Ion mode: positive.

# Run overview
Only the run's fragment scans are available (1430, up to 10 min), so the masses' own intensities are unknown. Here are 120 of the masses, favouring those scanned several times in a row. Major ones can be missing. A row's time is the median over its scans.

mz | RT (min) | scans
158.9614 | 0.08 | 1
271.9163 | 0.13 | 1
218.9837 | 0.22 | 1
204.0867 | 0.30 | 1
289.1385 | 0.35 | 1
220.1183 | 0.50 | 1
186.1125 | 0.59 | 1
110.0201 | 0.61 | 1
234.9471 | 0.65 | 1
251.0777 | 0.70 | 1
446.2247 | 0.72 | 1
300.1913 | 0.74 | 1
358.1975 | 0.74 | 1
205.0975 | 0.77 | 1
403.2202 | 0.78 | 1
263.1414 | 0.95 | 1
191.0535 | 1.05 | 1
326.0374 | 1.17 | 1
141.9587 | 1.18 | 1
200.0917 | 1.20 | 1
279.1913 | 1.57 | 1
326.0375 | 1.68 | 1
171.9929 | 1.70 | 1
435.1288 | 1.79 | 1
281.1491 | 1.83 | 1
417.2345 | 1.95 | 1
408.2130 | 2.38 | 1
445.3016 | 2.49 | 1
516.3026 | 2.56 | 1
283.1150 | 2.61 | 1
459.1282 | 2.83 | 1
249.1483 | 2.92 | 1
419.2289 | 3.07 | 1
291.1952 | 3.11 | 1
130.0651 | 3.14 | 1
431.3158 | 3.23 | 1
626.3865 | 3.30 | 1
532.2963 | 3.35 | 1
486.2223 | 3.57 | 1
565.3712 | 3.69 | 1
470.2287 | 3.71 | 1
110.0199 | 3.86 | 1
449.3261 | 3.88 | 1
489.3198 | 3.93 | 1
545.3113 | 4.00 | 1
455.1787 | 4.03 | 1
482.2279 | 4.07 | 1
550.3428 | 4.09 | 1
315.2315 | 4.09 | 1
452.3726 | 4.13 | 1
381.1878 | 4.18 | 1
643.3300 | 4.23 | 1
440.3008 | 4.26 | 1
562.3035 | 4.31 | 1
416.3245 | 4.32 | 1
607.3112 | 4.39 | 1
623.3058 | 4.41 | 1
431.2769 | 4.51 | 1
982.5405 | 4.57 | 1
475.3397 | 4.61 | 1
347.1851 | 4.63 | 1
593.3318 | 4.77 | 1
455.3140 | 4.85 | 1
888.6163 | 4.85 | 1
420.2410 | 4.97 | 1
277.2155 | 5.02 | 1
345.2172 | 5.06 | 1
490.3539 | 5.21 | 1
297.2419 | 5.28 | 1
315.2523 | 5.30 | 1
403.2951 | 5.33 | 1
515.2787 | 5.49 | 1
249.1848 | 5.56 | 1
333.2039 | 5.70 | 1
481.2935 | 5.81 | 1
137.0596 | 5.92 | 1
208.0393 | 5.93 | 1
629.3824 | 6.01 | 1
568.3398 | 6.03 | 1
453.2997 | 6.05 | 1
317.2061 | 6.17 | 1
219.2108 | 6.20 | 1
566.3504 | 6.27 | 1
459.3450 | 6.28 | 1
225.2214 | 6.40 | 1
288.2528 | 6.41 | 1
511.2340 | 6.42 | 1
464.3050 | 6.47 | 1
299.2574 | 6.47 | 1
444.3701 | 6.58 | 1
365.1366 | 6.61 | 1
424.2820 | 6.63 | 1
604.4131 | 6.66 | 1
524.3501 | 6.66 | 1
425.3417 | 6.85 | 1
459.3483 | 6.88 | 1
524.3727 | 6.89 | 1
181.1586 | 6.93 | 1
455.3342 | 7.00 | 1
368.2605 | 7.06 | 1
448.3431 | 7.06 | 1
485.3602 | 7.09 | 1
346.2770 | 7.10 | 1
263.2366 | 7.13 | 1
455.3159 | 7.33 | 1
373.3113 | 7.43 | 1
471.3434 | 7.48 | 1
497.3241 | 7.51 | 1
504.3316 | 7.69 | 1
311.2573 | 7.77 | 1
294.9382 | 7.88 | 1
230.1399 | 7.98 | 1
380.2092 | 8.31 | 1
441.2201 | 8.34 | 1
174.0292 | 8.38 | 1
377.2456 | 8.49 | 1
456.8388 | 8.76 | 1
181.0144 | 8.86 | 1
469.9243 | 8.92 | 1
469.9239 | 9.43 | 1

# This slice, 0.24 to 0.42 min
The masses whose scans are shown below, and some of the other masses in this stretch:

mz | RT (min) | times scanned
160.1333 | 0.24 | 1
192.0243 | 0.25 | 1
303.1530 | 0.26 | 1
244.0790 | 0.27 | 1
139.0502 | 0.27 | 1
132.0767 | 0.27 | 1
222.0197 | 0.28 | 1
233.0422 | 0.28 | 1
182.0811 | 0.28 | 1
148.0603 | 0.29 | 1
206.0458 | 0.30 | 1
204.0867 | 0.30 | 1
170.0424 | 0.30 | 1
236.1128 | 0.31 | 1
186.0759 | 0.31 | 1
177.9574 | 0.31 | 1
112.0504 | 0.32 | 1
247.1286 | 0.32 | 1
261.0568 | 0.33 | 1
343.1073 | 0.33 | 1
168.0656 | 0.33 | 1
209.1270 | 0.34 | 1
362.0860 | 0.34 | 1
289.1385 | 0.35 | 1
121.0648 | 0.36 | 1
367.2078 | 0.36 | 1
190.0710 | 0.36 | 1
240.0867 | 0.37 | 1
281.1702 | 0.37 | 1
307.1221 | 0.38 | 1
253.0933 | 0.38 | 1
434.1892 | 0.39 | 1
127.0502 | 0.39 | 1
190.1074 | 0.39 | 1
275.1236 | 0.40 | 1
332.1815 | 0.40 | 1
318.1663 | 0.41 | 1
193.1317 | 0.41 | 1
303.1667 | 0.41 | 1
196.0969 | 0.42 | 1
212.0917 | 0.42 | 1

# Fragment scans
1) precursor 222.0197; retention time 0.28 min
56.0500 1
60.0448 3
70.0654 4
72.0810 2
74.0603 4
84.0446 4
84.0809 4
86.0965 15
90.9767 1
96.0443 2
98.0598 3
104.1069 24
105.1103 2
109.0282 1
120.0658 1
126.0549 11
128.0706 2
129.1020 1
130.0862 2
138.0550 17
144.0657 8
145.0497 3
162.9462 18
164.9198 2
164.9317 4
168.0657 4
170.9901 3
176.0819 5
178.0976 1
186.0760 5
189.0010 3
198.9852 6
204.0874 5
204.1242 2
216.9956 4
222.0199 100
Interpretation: Ion formula probably C5H13KNO4S+. The call may need more than this one scan.

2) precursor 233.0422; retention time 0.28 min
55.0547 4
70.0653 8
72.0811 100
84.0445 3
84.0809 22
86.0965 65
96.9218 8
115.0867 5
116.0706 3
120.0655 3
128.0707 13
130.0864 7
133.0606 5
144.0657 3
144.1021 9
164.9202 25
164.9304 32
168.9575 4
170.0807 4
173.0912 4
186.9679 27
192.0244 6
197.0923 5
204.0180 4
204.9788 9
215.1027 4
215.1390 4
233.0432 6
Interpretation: By mass alone: 84.0809 C5H10N+, 72.0811 C4H10N+, 70.0653 C4H8N+. Often a marker: 84.0809 (lysine or pipecolate immonium); isomers are possible.

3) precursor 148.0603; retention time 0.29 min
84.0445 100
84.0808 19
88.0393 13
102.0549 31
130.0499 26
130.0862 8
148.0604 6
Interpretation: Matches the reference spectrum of glutamic acid. Formula C5H9NO4, ion [M+H]+, structure NC(CCC(=O)O)C(=O)O.
Fragment ions: 84.0445: C4H6NO+ loss of CH2O2 + H2O; 102.0549: C4H8NO2+ loss of CH2O2; 130.0499: C5H8NO3+ loss of H2O; 148.0604: C5H10NO4+ precursor

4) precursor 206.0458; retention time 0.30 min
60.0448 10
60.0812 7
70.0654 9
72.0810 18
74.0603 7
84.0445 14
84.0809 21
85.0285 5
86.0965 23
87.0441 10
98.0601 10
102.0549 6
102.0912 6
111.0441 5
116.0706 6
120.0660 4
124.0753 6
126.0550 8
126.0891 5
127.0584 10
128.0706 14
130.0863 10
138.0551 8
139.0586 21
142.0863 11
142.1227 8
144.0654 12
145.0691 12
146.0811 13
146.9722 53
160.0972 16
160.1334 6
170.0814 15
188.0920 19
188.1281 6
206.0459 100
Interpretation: Ion formula probably C5H13NNaO4S+. The call may need more than this one scan. Confidence 0.67.
Fragment ions: 60.0448: C2H6NO+; 60.0812: C3H10N+; 70.0654: C4H8N+; 72.0810: C4H10N+; 74.0603: C3H8NO+; 84.0445: C4H6NO+; 84.0809: C5H10N+; 85.0285: C4H5O2+; 86.0965: C5H12N+; 87.0441: C4H7O2+; 98.0601: C5H8NO+; 102.0549: C4H8NO2+; 102.0912: C5H12NO+; 116.0706: C5H10NO2+; 120.0660: C4H10NO3+ loss of CH3NaOS; 126.0891: C5H13NNaO+ loss of SO3; 146.9722: C2H4NaO4S+ loss of C3H9N; 206.0459: C5H13NNaO4S+ precursor
Candidates, with the chance of each: choline sulfate, C[N+](C)(C)CCOS(=O)(=O)[O-] as [M+Na]+ 0.36; (2-hydroxy-2-sulfoethyl)-trimethylazanium, C[N+](C)(C)CC(O)S(=O)(=O)O as [M+Na]+ 0.03; other 0.61

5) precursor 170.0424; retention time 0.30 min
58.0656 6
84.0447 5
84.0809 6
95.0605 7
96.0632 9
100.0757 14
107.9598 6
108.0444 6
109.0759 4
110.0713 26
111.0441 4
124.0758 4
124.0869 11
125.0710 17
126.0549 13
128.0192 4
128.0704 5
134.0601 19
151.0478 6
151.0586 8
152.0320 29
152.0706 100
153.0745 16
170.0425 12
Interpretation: Appears at about the same time as scan 3, and the two masses fit one molecule, C5H9NO4, as [M+H]+ there and [M+Na]+ here. So this ion is probably C5H9NNaO4+.

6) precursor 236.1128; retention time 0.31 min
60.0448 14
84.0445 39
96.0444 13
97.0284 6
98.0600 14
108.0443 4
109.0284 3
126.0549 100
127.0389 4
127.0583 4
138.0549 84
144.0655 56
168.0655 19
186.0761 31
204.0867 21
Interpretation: [M+H]+ of C9H17NO6; probably Methyl 2-acetamido-2-deoxy-glucopyranoside, COC1OC(CO)C(O)C(O)C1NC(C)=O or a near isomer. Confidence 0.84.
Fragment ions: 60.0448: C2H6NO+; 84.0445: C4H6NO+; 96.0444: C5H6NO+; 97.0284: C5H5O2+; 98.0600: C5H8NO+; 126.0549: C6H8NO2+; 127.0389: C6H7O3+; 138.0549: C7H8NO2+; 144.0655: C6H10NO3+ loss of C3H8O3; 168.0655: C8H10NO3+; 186.0761: C8H12NO4+; 204.0867: C8H14NO5+ loss of CH4O
Candidates for C9H17NO6 [M+H]+, with the chance of each: Methyl 2-acetamido-2-deoxy-glucopyranoside, COC1OC(CO)C(O)C(O)C1NC(C)=O 0.30; COC1OC(CO)C(O)C(NC(C)=O)C1O 0.04; COC1OC(C(O)CO)C(O)C1NC(C)=O 0.03; other 0.63

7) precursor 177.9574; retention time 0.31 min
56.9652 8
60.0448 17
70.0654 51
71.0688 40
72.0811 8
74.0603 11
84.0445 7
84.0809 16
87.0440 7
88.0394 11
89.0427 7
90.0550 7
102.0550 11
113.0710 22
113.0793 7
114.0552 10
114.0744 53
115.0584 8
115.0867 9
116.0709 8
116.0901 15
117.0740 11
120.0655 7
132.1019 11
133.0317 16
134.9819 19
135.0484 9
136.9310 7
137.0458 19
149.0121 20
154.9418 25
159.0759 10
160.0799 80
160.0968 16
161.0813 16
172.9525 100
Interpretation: Likely inorganic or metal-containing ion. A better scan would help confirm this. Confidence 0.77.

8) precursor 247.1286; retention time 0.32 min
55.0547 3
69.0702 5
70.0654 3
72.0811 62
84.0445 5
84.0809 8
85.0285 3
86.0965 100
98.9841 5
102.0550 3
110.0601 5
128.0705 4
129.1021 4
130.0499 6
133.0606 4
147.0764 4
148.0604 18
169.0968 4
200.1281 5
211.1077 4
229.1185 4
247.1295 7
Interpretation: C10H19N2O5+; most likely C10H18N2O5 as [M+H]+. No structure assigned. Confidence 0.95. Class: Carboxylic acids and derivatives.
Fragment ions: 69.0702: C5H9+; 72.0811: C4H10N+; 84.0445: C4H6NO+; 84.0809: C5H10N+; 86.0965: C5H12N+; 110.0601: C6H8NO+; 130.0499: C5H8NO3+; 133.0606: C4H9N2O3+; 147.0764: C5H11N2O3+; 148.0604: C5H10NO4+ loss of C5H9NO; 247.1295: C10H19N2O5+ precursor
Candidates for C10H18N2O5 [M+H]+, with the chance of each: Ile-Asp, CCC(C)C(N)C(=O)NC(CC(=O)O)C(=O)O 0.13; Leu-Asp, CC(C)CC(N)C(=O)NC(CC(=O)O)C(=O)O 0.11; Asp-Ile, CCC(C)C(NC(=O)C(N)CC(=O)O)C(=O)O 0.07; other 0.69

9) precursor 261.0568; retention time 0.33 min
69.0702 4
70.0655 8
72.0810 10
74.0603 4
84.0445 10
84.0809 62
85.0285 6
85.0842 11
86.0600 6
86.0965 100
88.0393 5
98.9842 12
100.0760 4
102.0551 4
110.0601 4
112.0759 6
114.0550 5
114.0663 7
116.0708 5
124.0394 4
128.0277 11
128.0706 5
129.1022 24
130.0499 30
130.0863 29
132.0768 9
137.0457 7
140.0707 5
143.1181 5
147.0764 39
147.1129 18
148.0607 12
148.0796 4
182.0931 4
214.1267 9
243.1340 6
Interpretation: By mass alone: 85.0285 C4H5O2+.

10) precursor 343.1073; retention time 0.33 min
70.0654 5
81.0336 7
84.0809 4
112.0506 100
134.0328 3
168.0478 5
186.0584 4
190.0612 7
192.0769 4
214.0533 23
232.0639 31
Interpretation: C13H19N4O5S+; most likely C13H18N4O5S as [M+H]+. No structure assigned. Confidence 0.86.
Fragment ions: 70.0654: C4H8N+; 81.0336: C5H5O+; 112.0506: C4H6N3O+; 168.0478: C8H10NOS+; 190.0612: C9H8N3O2+; 214.0533: C9H12NO3S+; 232.0639: C9H14NO4S+
Candidates for C13H18N4O5S [M+H]+, with the chance of each: Nc1ccn(C2OC(CSCCC(N)C(=O)O)=CC2O)c(=O)n1 0.44; other 0.56

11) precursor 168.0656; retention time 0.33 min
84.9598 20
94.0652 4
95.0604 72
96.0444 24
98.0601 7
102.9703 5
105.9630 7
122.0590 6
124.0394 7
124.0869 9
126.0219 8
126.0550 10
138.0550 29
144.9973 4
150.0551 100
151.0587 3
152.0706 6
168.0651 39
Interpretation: The ion is C8H10NO3+. May be an in-source fragment. Confidence 0.97.
Fragment ions: 94.0652: C6H8N+ loss of C2H2O3; 96.0444: C5H6NO+ loss of C3H4O2; 98.0601: C5H8NO+ loss of C3H2O2; 124.0394: C6H6NO2+ loss of C2H4O; 126.0550: C6H8NO2+ loss of C2H2O; 138.0550: C7H8NO2+ loss of CH2O; 150.0551: C8H8NO2+ loss of H2O; 168.0651: C8H10NO3+ precursor

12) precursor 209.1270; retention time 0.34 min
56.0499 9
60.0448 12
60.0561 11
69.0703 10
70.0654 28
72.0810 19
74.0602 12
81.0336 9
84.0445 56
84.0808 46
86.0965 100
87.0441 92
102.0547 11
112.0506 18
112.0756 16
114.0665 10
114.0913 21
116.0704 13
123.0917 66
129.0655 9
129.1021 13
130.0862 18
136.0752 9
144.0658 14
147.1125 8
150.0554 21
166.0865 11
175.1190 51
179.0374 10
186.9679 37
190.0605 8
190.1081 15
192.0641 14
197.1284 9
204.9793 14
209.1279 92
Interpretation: Ion formula probably C11H17N2O2+. A better scan would help confirm this. Confidence 0.76.
Fragment ions: 56.0499: C3H6N+; 60.0448: C2H6NO+; 69.0703: C5H9+; 70.0654: C4H8N+; 72.0810: C4H10N+; 74.0602: C3H8NO+; 81.0336: C5H5O+; 84.0445: C4H6NO+; 84.0808: C5H10N+; 86.0965: C5H12N+; 87.0441: C4H7O2+; 102.0547: C4H8NO2+; 112.0756: C6H10NO+ loss of C5H7NO; 114.0913: C6H12NO+ loss of C5H5NO; 116.0704: C5H10NO2+ loss of C6H7N; 123.0917: C7H11N2+ loss of C4H6O2; 129.0655: C5H9N2O2+ loss of C6H8; 129.1021: C6H13N2O+ loss of C5H4O; 130.0862: C6H12NO2+ loss of C5H5N; 136.0752: C8H10NO+ loss of C3H7NO; 150.0554: C8H8NO2+ loss of C3H9N; 166.0865: C9H12NO2+ loss of C2H5N; 209.1279: C11H17N2O2+ precursor

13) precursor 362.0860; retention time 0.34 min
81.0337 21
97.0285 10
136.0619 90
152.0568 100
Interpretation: Ion formula probably C11H17N5O7P+. Confidence 0.57.
Fragment ions: 81.0337: C5H5O+; 97.0285: C5H5O2+; 136.0619: C5H6N5+; 152.0568: C5H6N5O+

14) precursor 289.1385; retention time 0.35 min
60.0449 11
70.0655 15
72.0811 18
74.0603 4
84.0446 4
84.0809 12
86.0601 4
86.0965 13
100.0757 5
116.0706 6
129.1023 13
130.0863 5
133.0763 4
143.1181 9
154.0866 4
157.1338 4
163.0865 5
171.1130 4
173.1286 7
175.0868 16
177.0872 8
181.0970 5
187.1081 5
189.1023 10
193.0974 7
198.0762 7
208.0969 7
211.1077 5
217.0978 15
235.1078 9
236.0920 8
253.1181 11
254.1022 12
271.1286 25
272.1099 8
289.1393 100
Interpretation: Ion formula probably C12H21N2O6+. A better scan would help confirm this. Confidence 0.77.
Fragment ions: 60.0449: C2H6NO+; 70.0655: C4H8N+; 72.0811: C4H10N+; 74.0603: C3H8NO+; 84.0446: C4H6NO+; 84.0809: C5H10N+; 86.0601: C4H8NO+; 86.0965: C5H12N+; 100.0757: C5H10NO+; 116.0706: C5H10NO2+; 129.1023: C6H13N2O+; 130.0863: C6H12NO2+; 133.0763: C8H9N2+; 143.1181: C7H15N2O+; 154.0866: C8H12NO2+; 157.1338: C8H17N2O+; 163.0865: C9H11N2O+; 171.1130: C8H15N2O2+; 173.1286: C8H17N2O2+; 175.0868: C10H11N2O+; 177.0872: C6H13N2O4+; 181.0970: C9H13N2O2+; 187.1081: C8H15N2O3+; 189.1023: C11H13N2O+; 193.0974: C10H13N2O2+; 198.0762: C9H12NO4+ loss of C3H9NO2; 208.0969: C11H14NO3+; 211.1077: C10H15N2O3+ loss of C2H6O3; 217.0978: C12H13N2O2+; 235.1078: C12H15N2O3+ loss of 3 H2O; 236.0920: C12H14NO4+ loss of 2 H2O + NH3; 253.1181: C12H17N2O4+ loss of 2 H2O; 254.1022: C12H16NO5+ loss of H2O + NH3; 271.1286: C12H19N2O5+ loss of H2O; 289.1393: C12H21N2O6+ precursor

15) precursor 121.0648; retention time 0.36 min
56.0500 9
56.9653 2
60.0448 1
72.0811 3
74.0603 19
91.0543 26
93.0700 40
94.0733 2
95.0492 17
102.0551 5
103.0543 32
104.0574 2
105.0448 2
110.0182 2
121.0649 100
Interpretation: The ion is C8H9O+. A better scan would help confirm this. Confidence 0.95.
Fragment ions: 91.0543: C7H7+ loss of CH2O; 93.0700: C7H9+ loss of CO; 95.0492: C6H7O+ loss of C2H2; 103.0543: C8H7+ loss of H2O; 121.0649: C8H9O+ precursor

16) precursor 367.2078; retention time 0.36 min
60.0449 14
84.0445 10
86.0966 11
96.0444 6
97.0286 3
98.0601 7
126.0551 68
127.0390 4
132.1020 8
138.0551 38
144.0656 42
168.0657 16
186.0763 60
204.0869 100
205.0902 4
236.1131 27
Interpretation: Formula candidates: C15H31N2O8+ 0.23. By mass alone: 144.0656 C6H10NO3+, 86.0966 C5H12N+, 84.0445 C4H6NO+, 60.0449 C2H6NO+.

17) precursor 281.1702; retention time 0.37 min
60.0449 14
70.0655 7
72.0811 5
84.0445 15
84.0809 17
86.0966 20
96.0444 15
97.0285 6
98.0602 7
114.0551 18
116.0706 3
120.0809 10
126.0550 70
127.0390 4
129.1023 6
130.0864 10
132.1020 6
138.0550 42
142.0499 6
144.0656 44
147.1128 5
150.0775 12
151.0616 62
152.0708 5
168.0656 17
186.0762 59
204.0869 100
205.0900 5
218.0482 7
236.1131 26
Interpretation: Ion formula probably C11H25N2O6+. Confidence 0.59.
Fragment ions: 60.0449: C2H6NO+; 70.0655: C4H8N+; 72.0811: C4H10N+; 84.0445: C4H6NO+; 84.0809: C5H10N+; 86.0966: C5H12N+; 96.0444: C5H6NO+; 97.0285: C5H5O2+; 98.0602: C5H8NO+; 114.0551: C5H8NO2+; 120.0809: C8H10N+; 126.0550: C6H8NO2+; 127.0390: C6H7O3+; 129.1023: C6H13N2O+; 130.0864: C6H12NO2+; 132.1020: C6H14NO2+; 138.0550: C7H8NO2+; 142.0499: C6H8NO3+; 144.0656: C6H10NO3+; 147.1128: C6H15N2O2+; 152.0708: C8H10NO2+; 168.0656: C8H10NO3+; 186.0762: C8H12NO4+; 204.0869: C8H14NO5+; 236.1131: C9H18NO6+ loss of C2H7N
Candidates for C11H21NO6 [M+NH4]+, with the chance of each: CC(=O)NC1C(OC(C)C)OC(CO)C(O)C1O 0.23; CCCOC1OC(CO)C(O)C(O)C1NC(C)=O 0.09; other 0.68

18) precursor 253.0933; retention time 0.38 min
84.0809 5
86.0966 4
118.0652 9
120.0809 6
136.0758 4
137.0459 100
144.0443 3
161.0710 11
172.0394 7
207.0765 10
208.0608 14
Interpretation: [M+H]+ of C10H12N4O4; a weak lead is Deoxyinosine, O=c1[nH]cnc2c1ncn2C1CC(O)C(CO)O1 or something close to it. Confidence 0.65.
Fragment ions: 84.0809: C5H10N+; 118.0652: C8H8N+; 120.0809: C8H10N+; 137.0459: C5H5N4O+; 161.0710: C9H9N2O+ loss of CH4N2O3
Candidates for C10H12N4O4 [M+H]+, with the chance of each: Deoxyinosine, O=c1[nH]cnc2c1ncn2C1CC(O)C(CO)O1 0.37; 1-[4-hydroxy-5-(hydroxymethyl)oxolan-2-yl]-7H-purin-6-one, O=c1c2[nH]cnc2ncn1C1CC(O)C(CO)O1 0.03; other 0.60

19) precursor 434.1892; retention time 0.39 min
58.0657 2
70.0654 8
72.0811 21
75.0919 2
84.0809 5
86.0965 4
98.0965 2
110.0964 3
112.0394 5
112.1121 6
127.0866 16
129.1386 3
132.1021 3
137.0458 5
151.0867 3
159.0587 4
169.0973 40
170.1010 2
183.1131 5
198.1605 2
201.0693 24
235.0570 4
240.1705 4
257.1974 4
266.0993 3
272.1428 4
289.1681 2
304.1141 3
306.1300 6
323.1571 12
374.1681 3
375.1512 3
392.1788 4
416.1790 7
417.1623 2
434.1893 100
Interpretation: C17H32N5O4S2+; most likely C17H31N5O4S2 as [M+H]+. No structure assigned. Confidence 0.87.
Fragment ions: 58.0657: C3H8N+; 70.0654: C4H8N+; 72.0811: C4H10N+; 75.0919: C3H11N2+; 84.0809: C5H10N+; 86.0965: C5H12N+; 98.0965: C6H12N+; 110.0964: C7H12N+; 112.0394: C5H6NO2+; 112.1121: C7H14N+; 127.0866: C6H11N2O+; 129.1386: C7H17N2+; 132.1021: C6H14NO2+; 151.0867: C8H11N2O+; 159.0587: C6H11N2OS+; 169.0973: C8H13N2O2+; 183.1131: C9H15N2O2+; 198.1605: C10H20N3O+; 240.1705: C12H22N3O2+; 257.1974: C12H25N4O2+; 266.0993: C9H20N3O2S2+; 272.1428: C12H22N3O2S+; 289.1681: C12H25N4O2S+; 304.1141: C12H22N3O2S2+; 306.1300: C12H24N3O2S2+; 323.1571: C12H27N4O2S2+; 374.1681: C15H28N5O2S2+ loss of C2H4O2; 375.1512: C15H27N4O3S2+ loss of C2H5NO; 392.1788: C15H30N5O3S2+ loss of C2H2O; 416.1790: C17H30N5O3S2+ loss of H2O; 417.1623: C17H29N4O4S2+ loss of NH3; 434.1893: C17H32N5O4S2+ precursor

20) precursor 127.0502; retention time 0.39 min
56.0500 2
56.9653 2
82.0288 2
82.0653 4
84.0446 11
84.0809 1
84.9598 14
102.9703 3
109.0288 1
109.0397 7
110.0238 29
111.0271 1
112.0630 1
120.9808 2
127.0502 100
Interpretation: [M+H]+ of C5H6N2O2, probably Thymine, Cc1cnc(O)nc1O. Confidence 0.81.
Fragment ions: 56.0500: C3H6N+ loss of C2HNO2; 82.0288: C4H4NO+ loss of CH3NO; 84.0446: C4H6NO+ loss of HNCO; 109.0397: C5H5N2O+ loss of H2O; 110.0238: C5H4NO2+ loss of NH3; 127.0502: C5H7N2O2+ precursor
Candidates for C5H6N2O2 [M+H]+, with the chance of each: Thymine, Cc1cnc(O)nc1O 0.81; 5-methyl-1,2-dihydropyridazine-3,4-dione, Cc1c[nH][nH]c(=O)c1=O 0.03; other 0.16

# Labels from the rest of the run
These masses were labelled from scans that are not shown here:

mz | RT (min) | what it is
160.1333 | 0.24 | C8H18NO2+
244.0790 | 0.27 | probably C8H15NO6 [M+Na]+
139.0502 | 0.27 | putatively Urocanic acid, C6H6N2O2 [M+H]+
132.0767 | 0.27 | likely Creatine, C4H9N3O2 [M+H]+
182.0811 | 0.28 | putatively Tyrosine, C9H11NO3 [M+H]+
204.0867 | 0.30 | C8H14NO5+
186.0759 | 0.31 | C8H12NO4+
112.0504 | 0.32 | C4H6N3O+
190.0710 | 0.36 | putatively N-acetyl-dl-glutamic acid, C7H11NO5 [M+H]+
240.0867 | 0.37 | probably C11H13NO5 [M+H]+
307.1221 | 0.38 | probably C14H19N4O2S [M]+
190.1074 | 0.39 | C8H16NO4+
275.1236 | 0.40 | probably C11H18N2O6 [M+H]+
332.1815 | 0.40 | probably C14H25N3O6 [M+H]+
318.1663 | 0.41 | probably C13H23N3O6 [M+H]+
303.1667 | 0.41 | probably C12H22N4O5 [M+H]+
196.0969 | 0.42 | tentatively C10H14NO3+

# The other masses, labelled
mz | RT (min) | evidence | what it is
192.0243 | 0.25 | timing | probably [M+2Na-H]+ of the molecule that gives 148.0603 (putatively glutamic acid)
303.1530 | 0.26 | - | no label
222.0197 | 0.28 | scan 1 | tentatively C5H13KNO4S+
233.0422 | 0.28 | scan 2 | no label
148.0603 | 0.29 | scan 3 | putatively glutamic acid, C5H9NO4 [M+H]+
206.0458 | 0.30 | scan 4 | tentatively C5H13NNaO4S+
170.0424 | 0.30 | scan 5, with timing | probably [M+Na]+ of the molecule that gives 148.0603 (putatively glutamic acid)
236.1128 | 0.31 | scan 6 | likely Methyl 2-acetamido-2-deoxy-glucopyranoside or an isomer, C9H17NO6 [M+H]+
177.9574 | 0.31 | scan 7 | probably an inorganic or metal-containing ion
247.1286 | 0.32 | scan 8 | probably C10H18N2O5 [M+H]+
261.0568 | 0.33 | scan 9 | no label
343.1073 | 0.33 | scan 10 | probably C13H18N4O5S [M+H]+
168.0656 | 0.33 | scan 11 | C8H10NO3+
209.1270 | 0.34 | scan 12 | tentatively C11H17N2O2+
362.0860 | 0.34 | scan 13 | tentatively C11H17N5O7P+
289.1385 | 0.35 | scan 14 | tentatively C12H21N2O6+
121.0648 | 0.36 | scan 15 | probably C8H9O+
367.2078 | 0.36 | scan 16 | no label
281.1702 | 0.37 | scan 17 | tentatively C11H25N2O6+
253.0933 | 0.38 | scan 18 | tentatively Deoxyinosine or an isomer, C10H12N4O4 [M+H]+
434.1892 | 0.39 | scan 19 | probably C17H31N5O4S2 [M+H]+
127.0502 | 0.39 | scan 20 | likely Thymine, C5H6N2O2 [M+H]+
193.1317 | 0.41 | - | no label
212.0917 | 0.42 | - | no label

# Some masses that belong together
- At 0.29 min, 3 masses probably come from one molecule, putatively glutamic acid (C5H9NO4): 148.0603 [M+H]+, 170.0424 [M+Na]+ and 192.0243 [M+2Na-H]+.